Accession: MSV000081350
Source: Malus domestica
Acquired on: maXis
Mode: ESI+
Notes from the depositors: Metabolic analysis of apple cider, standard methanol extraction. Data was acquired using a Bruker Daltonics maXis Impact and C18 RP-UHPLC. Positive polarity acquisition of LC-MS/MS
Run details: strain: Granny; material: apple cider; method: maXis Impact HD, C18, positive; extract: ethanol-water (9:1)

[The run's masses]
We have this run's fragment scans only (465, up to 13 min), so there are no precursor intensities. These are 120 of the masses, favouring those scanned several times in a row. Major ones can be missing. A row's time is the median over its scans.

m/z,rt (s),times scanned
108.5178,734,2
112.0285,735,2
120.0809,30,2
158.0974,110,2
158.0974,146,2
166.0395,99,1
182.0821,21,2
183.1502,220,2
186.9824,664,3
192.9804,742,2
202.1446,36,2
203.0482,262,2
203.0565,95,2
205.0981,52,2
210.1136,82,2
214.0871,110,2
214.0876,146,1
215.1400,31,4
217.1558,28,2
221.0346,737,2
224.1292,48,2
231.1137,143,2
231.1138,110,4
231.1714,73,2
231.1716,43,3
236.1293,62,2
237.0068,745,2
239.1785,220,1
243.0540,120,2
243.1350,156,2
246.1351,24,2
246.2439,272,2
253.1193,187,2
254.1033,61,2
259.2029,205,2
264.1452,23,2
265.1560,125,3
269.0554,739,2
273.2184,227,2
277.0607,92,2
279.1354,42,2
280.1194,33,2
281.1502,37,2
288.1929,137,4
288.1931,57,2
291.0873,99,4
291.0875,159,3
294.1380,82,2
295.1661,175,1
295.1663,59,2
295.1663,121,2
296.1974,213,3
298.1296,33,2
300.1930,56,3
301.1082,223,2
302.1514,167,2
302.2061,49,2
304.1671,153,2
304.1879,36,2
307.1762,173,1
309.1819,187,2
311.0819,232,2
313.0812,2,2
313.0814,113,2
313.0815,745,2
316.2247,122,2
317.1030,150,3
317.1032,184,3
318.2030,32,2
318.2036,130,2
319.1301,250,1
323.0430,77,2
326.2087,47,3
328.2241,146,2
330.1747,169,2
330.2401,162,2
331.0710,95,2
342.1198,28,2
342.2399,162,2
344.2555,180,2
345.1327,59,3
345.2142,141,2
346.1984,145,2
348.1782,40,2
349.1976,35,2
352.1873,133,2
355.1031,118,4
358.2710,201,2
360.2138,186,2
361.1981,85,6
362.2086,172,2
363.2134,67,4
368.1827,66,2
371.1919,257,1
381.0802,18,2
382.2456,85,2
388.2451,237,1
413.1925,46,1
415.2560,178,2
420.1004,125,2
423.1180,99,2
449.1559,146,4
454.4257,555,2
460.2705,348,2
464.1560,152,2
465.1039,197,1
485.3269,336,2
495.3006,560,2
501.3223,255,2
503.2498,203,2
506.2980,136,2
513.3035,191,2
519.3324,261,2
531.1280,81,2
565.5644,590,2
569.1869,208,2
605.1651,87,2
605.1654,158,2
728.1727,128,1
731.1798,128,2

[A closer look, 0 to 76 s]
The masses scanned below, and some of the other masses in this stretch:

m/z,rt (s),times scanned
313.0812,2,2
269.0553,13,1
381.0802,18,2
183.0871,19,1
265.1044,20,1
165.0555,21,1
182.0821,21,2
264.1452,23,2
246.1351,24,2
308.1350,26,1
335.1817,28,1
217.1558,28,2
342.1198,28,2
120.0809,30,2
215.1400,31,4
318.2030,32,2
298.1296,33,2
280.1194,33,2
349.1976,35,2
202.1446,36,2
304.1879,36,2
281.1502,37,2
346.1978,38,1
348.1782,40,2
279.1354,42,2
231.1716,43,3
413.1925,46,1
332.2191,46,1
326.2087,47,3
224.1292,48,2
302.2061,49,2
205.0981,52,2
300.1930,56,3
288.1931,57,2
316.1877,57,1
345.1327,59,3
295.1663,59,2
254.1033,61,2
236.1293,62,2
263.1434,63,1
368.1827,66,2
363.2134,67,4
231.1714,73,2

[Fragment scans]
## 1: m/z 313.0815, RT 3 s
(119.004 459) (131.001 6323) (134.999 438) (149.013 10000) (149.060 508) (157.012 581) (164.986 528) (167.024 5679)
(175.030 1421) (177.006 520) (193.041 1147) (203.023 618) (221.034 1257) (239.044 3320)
Reads as metal adduct ion. Estimated probability 0.83.

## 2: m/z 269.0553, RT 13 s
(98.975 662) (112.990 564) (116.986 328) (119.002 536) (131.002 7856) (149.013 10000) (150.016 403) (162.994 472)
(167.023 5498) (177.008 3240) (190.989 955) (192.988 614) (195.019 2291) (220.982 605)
Reads as metal adduct ion. Estimated probability 0.70.

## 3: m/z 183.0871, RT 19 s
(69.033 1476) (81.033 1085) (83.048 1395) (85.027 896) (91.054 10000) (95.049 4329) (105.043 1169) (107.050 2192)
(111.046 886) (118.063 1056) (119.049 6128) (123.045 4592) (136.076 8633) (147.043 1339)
The ion is C6H15O6+. Some main peaks are unassigned, so the spectrum may be mixed.

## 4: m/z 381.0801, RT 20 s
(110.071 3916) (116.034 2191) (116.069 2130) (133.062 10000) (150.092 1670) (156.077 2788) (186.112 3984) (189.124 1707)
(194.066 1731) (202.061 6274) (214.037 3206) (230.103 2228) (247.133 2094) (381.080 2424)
Small ions: 150.092 C9H12NO+, 116.034 C4H6NO3+.

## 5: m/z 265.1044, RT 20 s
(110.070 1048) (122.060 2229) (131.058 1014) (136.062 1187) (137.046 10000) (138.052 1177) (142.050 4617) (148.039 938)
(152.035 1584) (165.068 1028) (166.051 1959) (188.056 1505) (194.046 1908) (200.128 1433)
Tentative composition C9H17N2O7+. A better scan would help confirm this.

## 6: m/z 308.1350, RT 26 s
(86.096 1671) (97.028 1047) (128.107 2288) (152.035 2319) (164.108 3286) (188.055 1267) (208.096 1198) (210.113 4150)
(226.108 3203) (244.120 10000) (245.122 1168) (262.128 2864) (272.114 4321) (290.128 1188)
Likely formula C12H21NO8 ([M+H]+, ion C12H22NO8+). Estimated probability 0.96. Likely class: Carboxylic acids and derivatives.
Assigned peaks: 272.114 C12H18NO6+ (loss of 2 H2O) | 262.128 C11H20NO6+ (loss of CH2O2) | 226.108 C11H16NO4+ | 210.113 C11H16NO3+ | 208.096 C11H14NO3+ | 188.055 C7H10NO5+ | 164.108 C10H14NO+ | 152.035 C7H6NO3+ | 128.107 C7H14NO+ | 97.028 C5H5O2+ | 86.096 C5H12N+
Possible structures for C12H21NO8 [M+H]+ (probability): CC(C)CC(NC(=O)C1OC(O)C(O)C(O)C1O)C(=O)O (in silico), p=17% | CC(C)CC(NC(=O)C(O)C(O)C(O)C(O)C=O)C(=O)O (in silico), p=4% | other, p=79%

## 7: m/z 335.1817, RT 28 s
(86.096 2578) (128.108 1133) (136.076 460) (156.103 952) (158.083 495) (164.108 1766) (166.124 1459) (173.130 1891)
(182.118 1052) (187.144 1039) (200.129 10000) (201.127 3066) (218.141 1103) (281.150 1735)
Losses from the precursor: 3 H2O to 281.150. Small ions: 128.108 C7H14NO+, 86.096 C5H12N+. Often a marker: 86.096 (leucine or isoleucine immonium); isomers are possible.

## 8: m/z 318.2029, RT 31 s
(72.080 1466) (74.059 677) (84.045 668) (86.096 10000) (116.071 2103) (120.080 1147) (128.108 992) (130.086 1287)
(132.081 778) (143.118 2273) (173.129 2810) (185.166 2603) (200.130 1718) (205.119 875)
Tentative composition C14H28N3O5+. Estimated probability 0.56.
Assigned peaks: 205.119 C8H17N2O4+ | 185.166 C10H21N2O+ | 173.129 C8H17N2O2+ | 143.118 C7H15N2O+ | 132.081 C9H10N+ | 130.086 C6H12NO2+ | 128.108 C7H14NO+ | 116.071 C5H10NO2+ | 86.096 C5H12N+ | 84.045 C4H6NO+ | 74.059 C3H8NO+
Possible structures for C14H27N3O5 [M+H]+ (probability): Leu-Val-Ser, CC(C)CC(N)C(=O)NC(C(=O)NC(CO)C(=O)O)C(C)C, p=10% | Leu-Ser-Val, CC(C)CC(N)C(=O)NC(CO)C(=O)NC(C(=O)O)C(C)C, p=8% | Val-Ile-Ser, CCC(C)C(NC(=O)C(N)C(C)C)C(=O)NC(CO)C(=O)O, p=7% | Ser-Ile-Val, CCC(C)C(NC(=O)C(N)CO)C(=O)NC(C(=O)O)C(C)C, p=6% | Ser-Leu-Val, CC(C)CC(NC(=O)C(N)CO)C(=O)NC(C(=O)O)C(C)C, p=6% | other, p=63%

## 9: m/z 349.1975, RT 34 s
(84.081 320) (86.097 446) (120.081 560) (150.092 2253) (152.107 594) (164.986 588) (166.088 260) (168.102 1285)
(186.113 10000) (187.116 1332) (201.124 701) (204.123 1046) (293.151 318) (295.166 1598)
Likely formula C15H28N2O7 ([M+H]+, ion C15H29N2O7+). Estimated probability 0.85.
Assigned peaks: 295.166 C15H23N2O4+ (loss of 3 H2O) | 204.123 C9H18NO4+ | 201.124 C9H17N2O3+ | 186.113 C9H16NO3+ | 168.102 C9H14NO2+ | 152.107 C9H14NO+ | 150.092 C9H12NO+ | 120.081 C8H10N+ | 86.097 C5H12N+

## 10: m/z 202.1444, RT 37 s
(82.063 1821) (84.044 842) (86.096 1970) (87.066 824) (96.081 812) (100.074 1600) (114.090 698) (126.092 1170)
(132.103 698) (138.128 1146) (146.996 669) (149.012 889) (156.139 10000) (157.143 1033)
Likely formula C10H19NO3 ([M+H]+, ion C10H20NO3+). Estimated probability 0.92. Likely class: Carboxylic acids and derivatives. A better scan would help confirm this.
Assigned peaks: 156.139 C9H18NO+ (loss of CH2O2) | 138.128 C9H16N+ (loss of CH2O2 + H2O) | 126.092 C7H12NO+ (loss of C3H8O2) | 96.081 C6H10N+ | 86.096 C5H12N+ | 84.044 C4H6NO+
Possible structures for C10H19NO3 [M+H]+ (probability): CC(=O)C(C)NC(CC(C)C)C(=O)O (in silico), p=8% | 4-methyl-2-(2-oxobutylamino)pentanoic acid, CCC(=O)CNC(CC(C)C)C(=O)O, p=3% | other, p=89%

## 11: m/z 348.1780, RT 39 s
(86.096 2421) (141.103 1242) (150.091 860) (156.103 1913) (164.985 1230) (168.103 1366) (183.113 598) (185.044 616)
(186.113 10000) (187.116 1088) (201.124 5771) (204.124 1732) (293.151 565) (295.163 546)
Likely formula C14H25N3O7 ([M+H]+, ion C14H26N3O7+). Estimated probability 0.87. Likely class: Polypeptides.
Assigned peaks: 204.124 C9H18NO4+ | 201.124 C9H17N2O3+ | 186.113 C9H16NO3+ | 185.044 C8H9O5+ | 183.113 C9H15N2O2+ | 168.103 C9H14NO2+ | 150.091 C9H12NO+ | 141.103 C7H13N2O+ | 86.096 C5H12N+

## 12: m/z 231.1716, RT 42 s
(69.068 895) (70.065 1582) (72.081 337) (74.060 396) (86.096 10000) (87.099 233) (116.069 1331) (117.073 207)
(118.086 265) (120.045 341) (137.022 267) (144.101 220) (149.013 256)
[M+H]+ of C11H22N2O3; a weak lead is H-Ile-Val-OH, CCC(C)C(N)C(=O)NC(C(=O)O)C(C)C or something close to it. Estimated probability 0.55. Likely class: Carboxylic acids and derivatives. A better scan would help confirm this.
Assigned peaks: 86.096 C5H12N+ | 70.065 C4H8N+
Possible structures for C11H22N2O3 [M+H]+ (probability): H-Ile-Val-OH, CCC(C)C(N)C(=O)NC(C(=O)O)C(C)C, p=10% | Leucylvaline, CC(C)CC(N)C(=O)NC(C(=O)O)C(C)C, p=8% | other, p=82%

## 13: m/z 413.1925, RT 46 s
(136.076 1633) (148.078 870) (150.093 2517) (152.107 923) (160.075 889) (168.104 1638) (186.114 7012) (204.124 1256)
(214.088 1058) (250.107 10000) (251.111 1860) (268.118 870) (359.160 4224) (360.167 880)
Losses from the precursor: 3 H2O to 359.160. Small ions: 152.107 C9H14NO+, 136.076 C8H10NO+. Often a marker: 136.076 (tyrosine immonium); isomers are possible.

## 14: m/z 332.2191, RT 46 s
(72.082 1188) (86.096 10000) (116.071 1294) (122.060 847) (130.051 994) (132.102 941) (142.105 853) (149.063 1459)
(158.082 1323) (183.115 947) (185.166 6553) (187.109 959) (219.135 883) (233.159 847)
Likely formula C15H29N3O5 ([M+H]+, ion C15H30N3O5+). Estimated probability 0.76.
Assigned peaks: 187.109 C8H15N2O3+ | 185.166 C10H21N2O+ | 158.082 C7H12NO3+ | 132.102 C6H14NO2+ | 130.051 C5H8NO3+ | 122.060 C7H8NO+ | 116.071 C5H10NO2+ | 86.096 C5H12N+ | 72.082 C4H10N+
Possible structures for C15H29N3O5 [M+H]+ (probability): Leu-Ser-Ile, CCC(C)C(NC(=O)C(CO)NC(=O)C(N)CC(C)C)C(=O)O, p=7% | Leu-Val-Thr, CC(C)CC(N)C(=O)NC(C(=O)NC(C(=O)O)C(C)O)C(C)C, p=7% | Ile-Ser-Ile, CCC(C)C(N)C(=O)NC(CO)C(=O)NC(C(=O)O)C(C)CC, p=5% | Ile-Val-Thr, CCC(C)C(N)C(=O)NC(C(=O)NC(C(=O)O)C(C)O)C(C)C, p=3% | other, p=78%

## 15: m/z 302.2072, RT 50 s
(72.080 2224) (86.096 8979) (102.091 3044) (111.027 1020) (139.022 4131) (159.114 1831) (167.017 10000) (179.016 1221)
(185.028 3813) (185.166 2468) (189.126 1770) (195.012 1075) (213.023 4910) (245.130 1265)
Tentative composition C14H28N3O4+. A better scan would help confirm this. Some main peaks are unassigned, so the spectrum may be mixed.

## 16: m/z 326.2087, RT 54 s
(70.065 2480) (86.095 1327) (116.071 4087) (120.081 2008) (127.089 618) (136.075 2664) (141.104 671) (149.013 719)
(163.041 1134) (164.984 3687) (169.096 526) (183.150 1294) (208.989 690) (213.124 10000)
[M+H]+ of C16H27N3O4; a weak lead is Ile-Pro-Pro, CCC(C)C(N)C(=O)N1CCCC1C(=O)N1CCCC1C(=O)O or something close to it. Estimated probability 0.51. Likely class: Polypeptides.
Assigned peaks: 213.124 C10H17N2O3+ | 183.150 C10H19N2O+ | 136.075 C8H10NO+ | 120.081 C8H10N+ | 116.071 C5H10NO2+ | 70.065 C4H8N+
Possible structures for C16H27N3O4 [M+H]+ (probability): Ile-Pro-Pro, CCC(C)C(N)C(=O)N1CCCC1C(=O)N1CCCC1C(=O)O, p=33% | Leu-Pro-Pro, CC(C)CC(N)C(=O)N1CCCC1C(=O)N1CCCC1C(=O)O, p=30% | other, p=37%

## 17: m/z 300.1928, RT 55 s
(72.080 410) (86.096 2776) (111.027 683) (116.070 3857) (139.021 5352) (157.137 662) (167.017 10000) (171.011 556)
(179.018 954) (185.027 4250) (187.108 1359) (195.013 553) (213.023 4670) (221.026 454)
The ion is C14H26N3O4+. A better scan would help confirm this. Some main peaks are unassigned, so the spectrum may be mixed.

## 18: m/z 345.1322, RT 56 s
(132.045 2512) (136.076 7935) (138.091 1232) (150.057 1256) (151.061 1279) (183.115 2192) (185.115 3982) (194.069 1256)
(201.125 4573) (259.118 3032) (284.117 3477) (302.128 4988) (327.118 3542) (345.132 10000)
Small ions: 151.061 C6H7N4O+, 138.091 C8H12NO+, 136.076 C8H10NO+. Often a marker: 136.076 (tyrosine immonium); isomers are possible.

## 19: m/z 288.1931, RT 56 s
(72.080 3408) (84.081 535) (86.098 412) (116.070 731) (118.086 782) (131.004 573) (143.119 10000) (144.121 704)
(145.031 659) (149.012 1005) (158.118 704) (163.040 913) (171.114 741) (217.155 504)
[M+H]+ of C13H25N3O4; a weak lead is Ala-Val-Val, CC(N)C(=O)NC(C(=O)NC(C(=O)O)C(C)C)C(C)C or something close to it. Estimated probability 0.59.
Assigned peaks: 217.155 C10H21N2O3+ (loss of C3H5NO) | 171.114 C8H15N2O2+ | 158.118 C8H16NO2+ | 143.119 C7H15N2O+ | 118.086 C5H12NO2+ | 116.070 C5H10NO2+ | 84.081 C5H10N+ | 72.080 C4H10N+

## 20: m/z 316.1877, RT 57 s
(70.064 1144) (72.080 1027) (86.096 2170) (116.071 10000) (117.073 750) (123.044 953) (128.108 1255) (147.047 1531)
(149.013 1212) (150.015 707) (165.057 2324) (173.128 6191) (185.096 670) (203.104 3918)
[M+H]+ of C14H25N3O5; a weak lead is Leu-Ser-Pro, CC(C)CC(N)C(=O)NC(CO)C(=O)N1CCCC1C(=O)O or something close to it. Estimated probability 0.52.
Assigned peaks: 185.096 C13H13O+ | 173.128 C8H17N2O2+ | 165.057 C12H7N+• | 123.044 C7H7O2+ | 116.071 C5H10NO2+ | 86.096 C5H12N+
Possible structures for C14H25N3O5 [M+H]+ (probability): Leu-Ser-Pro, CC(C)CC(N)C(=O)NC(CO)C(=O)N1CCCC1C(=O)O, p=24% | Ile-Ser-Pro, CCC(C)C(N)C(=O)NC(CO)C(=O)N1CCCC1C(=O)O, p=9% | other, p=67%

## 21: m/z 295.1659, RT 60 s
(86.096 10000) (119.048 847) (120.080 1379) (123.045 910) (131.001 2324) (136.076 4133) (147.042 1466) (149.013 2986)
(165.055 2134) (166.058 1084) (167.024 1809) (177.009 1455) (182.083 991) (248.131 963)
[M+H]+ of C15H22N2O4; a weak lead is H-Leu-Tyr-OH, CC(C)CC(N)C(=O)NC(Cc1ccc(O)cc1)C(=O)O or something close to it. Estimated probability 0.51. Likely class: Carboxylic acids and derivatives.
Assigned peaks: 165.055 C9H9O3+ | 136.076 C8H10NO+ | 123.045 C7H7O2+ | 120.080 C8H10N+ | 119.048 C8H7O+ | 86.096 C5H12N+
Possible structures for C15H22N2O4 [M+H]+ (probability): H-Leu-Tyr-OH, CC(C)CC(N)C(=O)NC(Cc1ccc(O)cc1)C(=O)O, p=31% | Ile-Tyr, CCC(C)C(N)C(=O)NC(Cc1ccc(O)cc1)C(=O)O, p=17% | H-Tyr-Leu-OH, CC(C)CC(NC(=O)C(N)Cc1ccc(O)cc1)C(=O)O, p=3% | other, p=49%

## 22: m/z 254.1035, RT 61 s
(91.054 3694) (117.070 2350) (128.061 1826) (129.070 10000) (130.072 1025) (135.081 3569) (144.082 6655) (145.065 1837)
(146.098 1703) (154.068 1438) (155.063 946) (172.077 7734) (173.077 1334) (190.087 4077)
Losses from the precursor: CH2O2 + H2O to 190.087. Small ions: 135.081 C9H11O+, 129.070 C10H9+, 117.070 C9H9+.

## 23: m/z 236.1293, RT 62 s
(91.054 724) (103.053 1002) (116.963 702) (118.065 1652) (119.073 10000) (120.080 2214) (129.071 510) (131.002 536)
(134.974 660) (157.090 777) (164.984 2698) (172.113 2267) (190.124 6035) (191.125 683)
Likely formula C13H17NO3 ([M+H]+, ion C13H18NO3+). A better scan would help confirm this. Estimated probability 0.93.
Assigned peaks: 172.113 C12H14N+ (loss of CH2O2 + H2O) | 129.071 C10H9+ | 119.073 C8H9N+• | 118.065 C8H8N+ | 91.054 C7H7+
Possible structures for C13H17NO3 [M+H]+ (probability): CC(=O)C(C)NC(Cc1ccccc1)C(=O)O (in silico), p=17% | other, p=83%

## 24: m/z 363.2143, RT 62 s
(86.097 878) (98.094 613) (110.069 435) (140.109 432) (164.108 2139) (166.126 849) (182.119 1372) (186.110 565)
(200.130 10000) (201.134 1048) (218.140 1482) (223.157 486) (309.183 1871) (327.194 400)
Tentative composition C16H31N2O7+. A better scan would help confirm this.

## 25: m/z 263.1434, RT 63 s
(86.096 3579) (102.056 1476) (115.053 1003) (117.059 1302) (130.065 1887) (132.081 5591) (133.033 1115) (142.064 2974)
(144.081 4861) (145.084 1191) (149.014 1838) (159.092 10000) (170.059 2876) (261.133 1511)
Candidate ion formulas, none certain: C11H23N2O3S+, score 0.13. Small ions: 86.096 C5H12N+. Often a marker: 86.096 (leucine or isoleucine immonium); isomers are possible.

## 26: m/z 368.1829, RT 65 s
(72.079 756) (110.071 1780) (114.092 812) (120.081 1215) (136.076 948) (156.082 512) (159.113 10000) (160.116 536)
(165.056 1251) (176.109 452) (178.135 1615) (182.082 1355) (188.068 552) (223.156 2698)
Likely formula C17H25N3O6 ([M+H]+, ion C17H26N3O6+). Estimated probability 0.79.
Assigned peaks: 223.156 C13H21NO2+• | 182.082 C9H12NO3+ | 178.135 C12H18O+• | 159.113 C7H15N2O2+ | 136.076 C8H10NO+ | 120.081 C8H10N+ | 114.092 C6H12NO+ | 110.071 C5H8N3+
Possible structures for C17H25N3O6 [M+H]+ (probability): Ser-Val-Tyr, CC(C)C(NC(=O)C(N)CO)C(=O)NC(Cc1ccc(O)cc1)C(=O)O, p=20% | Val-Ser-Tyr, CC(C)C(N)C(=O)NC(CO)C(=O)NC(Cc1ccc(O)cc1)C(=O)O, p=9% | other, p=71%

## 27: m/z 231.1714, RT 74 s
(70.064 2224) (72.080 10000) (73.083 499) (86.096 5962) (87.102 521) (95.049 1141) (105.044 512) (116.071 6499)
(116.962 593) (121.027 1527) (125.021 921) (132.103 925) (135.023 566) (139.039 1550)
Tentative composition C11H23N2O3+. This spectrum alone may not be enough to confirm it. Estimated probability 0.78.
Assigned peaks: 132.103 C6H14NO2+ (loss of C5H9NO) | 116.071 C5H10NO2+ | 95.049 C6H7O+ | 86.096 C5H12N+ | 72.080 C4H10N+

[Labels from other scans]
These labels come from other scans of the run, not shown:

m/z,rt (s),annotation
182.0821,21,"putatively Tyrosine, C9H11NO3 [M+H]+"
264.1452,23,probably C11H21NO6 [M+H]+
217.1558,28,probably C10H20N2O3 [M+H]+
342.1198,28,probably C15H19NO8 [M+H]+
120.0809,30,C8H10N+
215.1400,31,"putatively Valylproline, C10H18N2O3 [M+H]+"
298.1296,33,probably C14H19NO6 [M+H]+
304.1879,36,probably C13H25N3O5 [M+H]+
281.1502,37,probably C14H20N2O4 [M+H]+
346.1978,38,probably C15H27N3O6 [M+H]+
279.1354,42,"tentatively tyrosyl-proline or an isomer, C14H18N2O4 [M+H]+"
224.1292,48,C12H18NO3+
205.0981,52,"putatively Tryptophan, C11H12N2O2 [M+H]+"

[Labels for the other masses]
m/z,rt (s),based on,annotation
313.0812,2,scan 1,probably a metal adduct ion
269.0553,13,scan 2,probably a metal adduct ion
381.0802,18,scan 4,no label
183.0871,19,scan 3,probably C6H15O6+ (the spectrum may be mixed)
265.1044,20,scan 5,tentatively C9H17N2O7+
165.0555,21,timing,probably [M+H-NH3]+ of the molecule that gives 182.0821 (putatively Tyrosine)
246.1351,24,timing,probably [M+H-H2O]+ of the molecule that gives 264.1452 (C11H21NO6)
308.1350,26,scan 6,probably C12H21NO8 [M+H]+
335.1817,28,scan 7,no label
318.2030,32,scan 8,tentatively C14H28N3O5+
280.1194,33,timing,probably [M+H-H2O]+ of the molecule that gives 298.1296 (C14H19NO6)
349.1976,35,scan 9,probably C15H28N2O7 [M+H]+
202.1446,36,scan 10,probably C10H19NO3 [M+H]+
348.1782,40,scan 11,probably C14H25N3O7 [M+H]+
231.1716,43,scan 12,"tentatively H-Ile-Val-OH or an isomer, C11H22N2O3 [M+H]+"
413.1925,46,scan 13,no label
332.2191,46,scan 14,probably C15H29N3O5 [M+H]+
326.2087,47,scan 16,"tentatively Ile-Pro-Pro or an isomer, C16H27N3O4 [M+H]+"
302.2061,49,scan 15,tentatively C14H28N3O4+ (the spectrum may be mixed)
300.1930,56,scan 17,probably C14H26N3O4+ (the spectrum may be mixed)
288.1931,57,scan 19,"tentatively Ala-Val-Val or an isomer, C13H25N3O4 [M+H]+"
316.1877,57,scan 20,"tentatively Leu-Ser-Pro or an isomer, C14H25N3O5 [M+H]+"
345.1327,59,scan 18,no label
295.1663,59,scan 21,"tentatively H-Leu-Tyr-OH or an isomer, C15H22N2O4 [M+H]+"
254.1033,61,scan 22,no label
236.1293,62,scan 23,probably C13H17NO3 [M+H]+
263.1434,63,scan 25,no label
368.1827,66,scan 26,probably C17H25N3O6 [M+H]+
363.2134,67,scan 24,tentatively C16H31N2O7+
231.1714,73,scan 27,tentatively C11H23N2O3+

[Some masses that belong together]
- At 21 s, 2 masses probably come from one molecule, putatively Tyrosine (C9H11NO3): 182.0821 [M+H]+ and 165.0555 [M+H-NH3]+.
- At 23 s, 2 masses probably come from one molecule, C11H21NO6: 264.1452 [M+H]+ and 246.1351 [M+H-H2O]+.
- At 33 s, 2 masses probably come from one molecule, C14H19NO6: 298.1296 [M+H]+ and 280.1194 [M+H-H2O]+.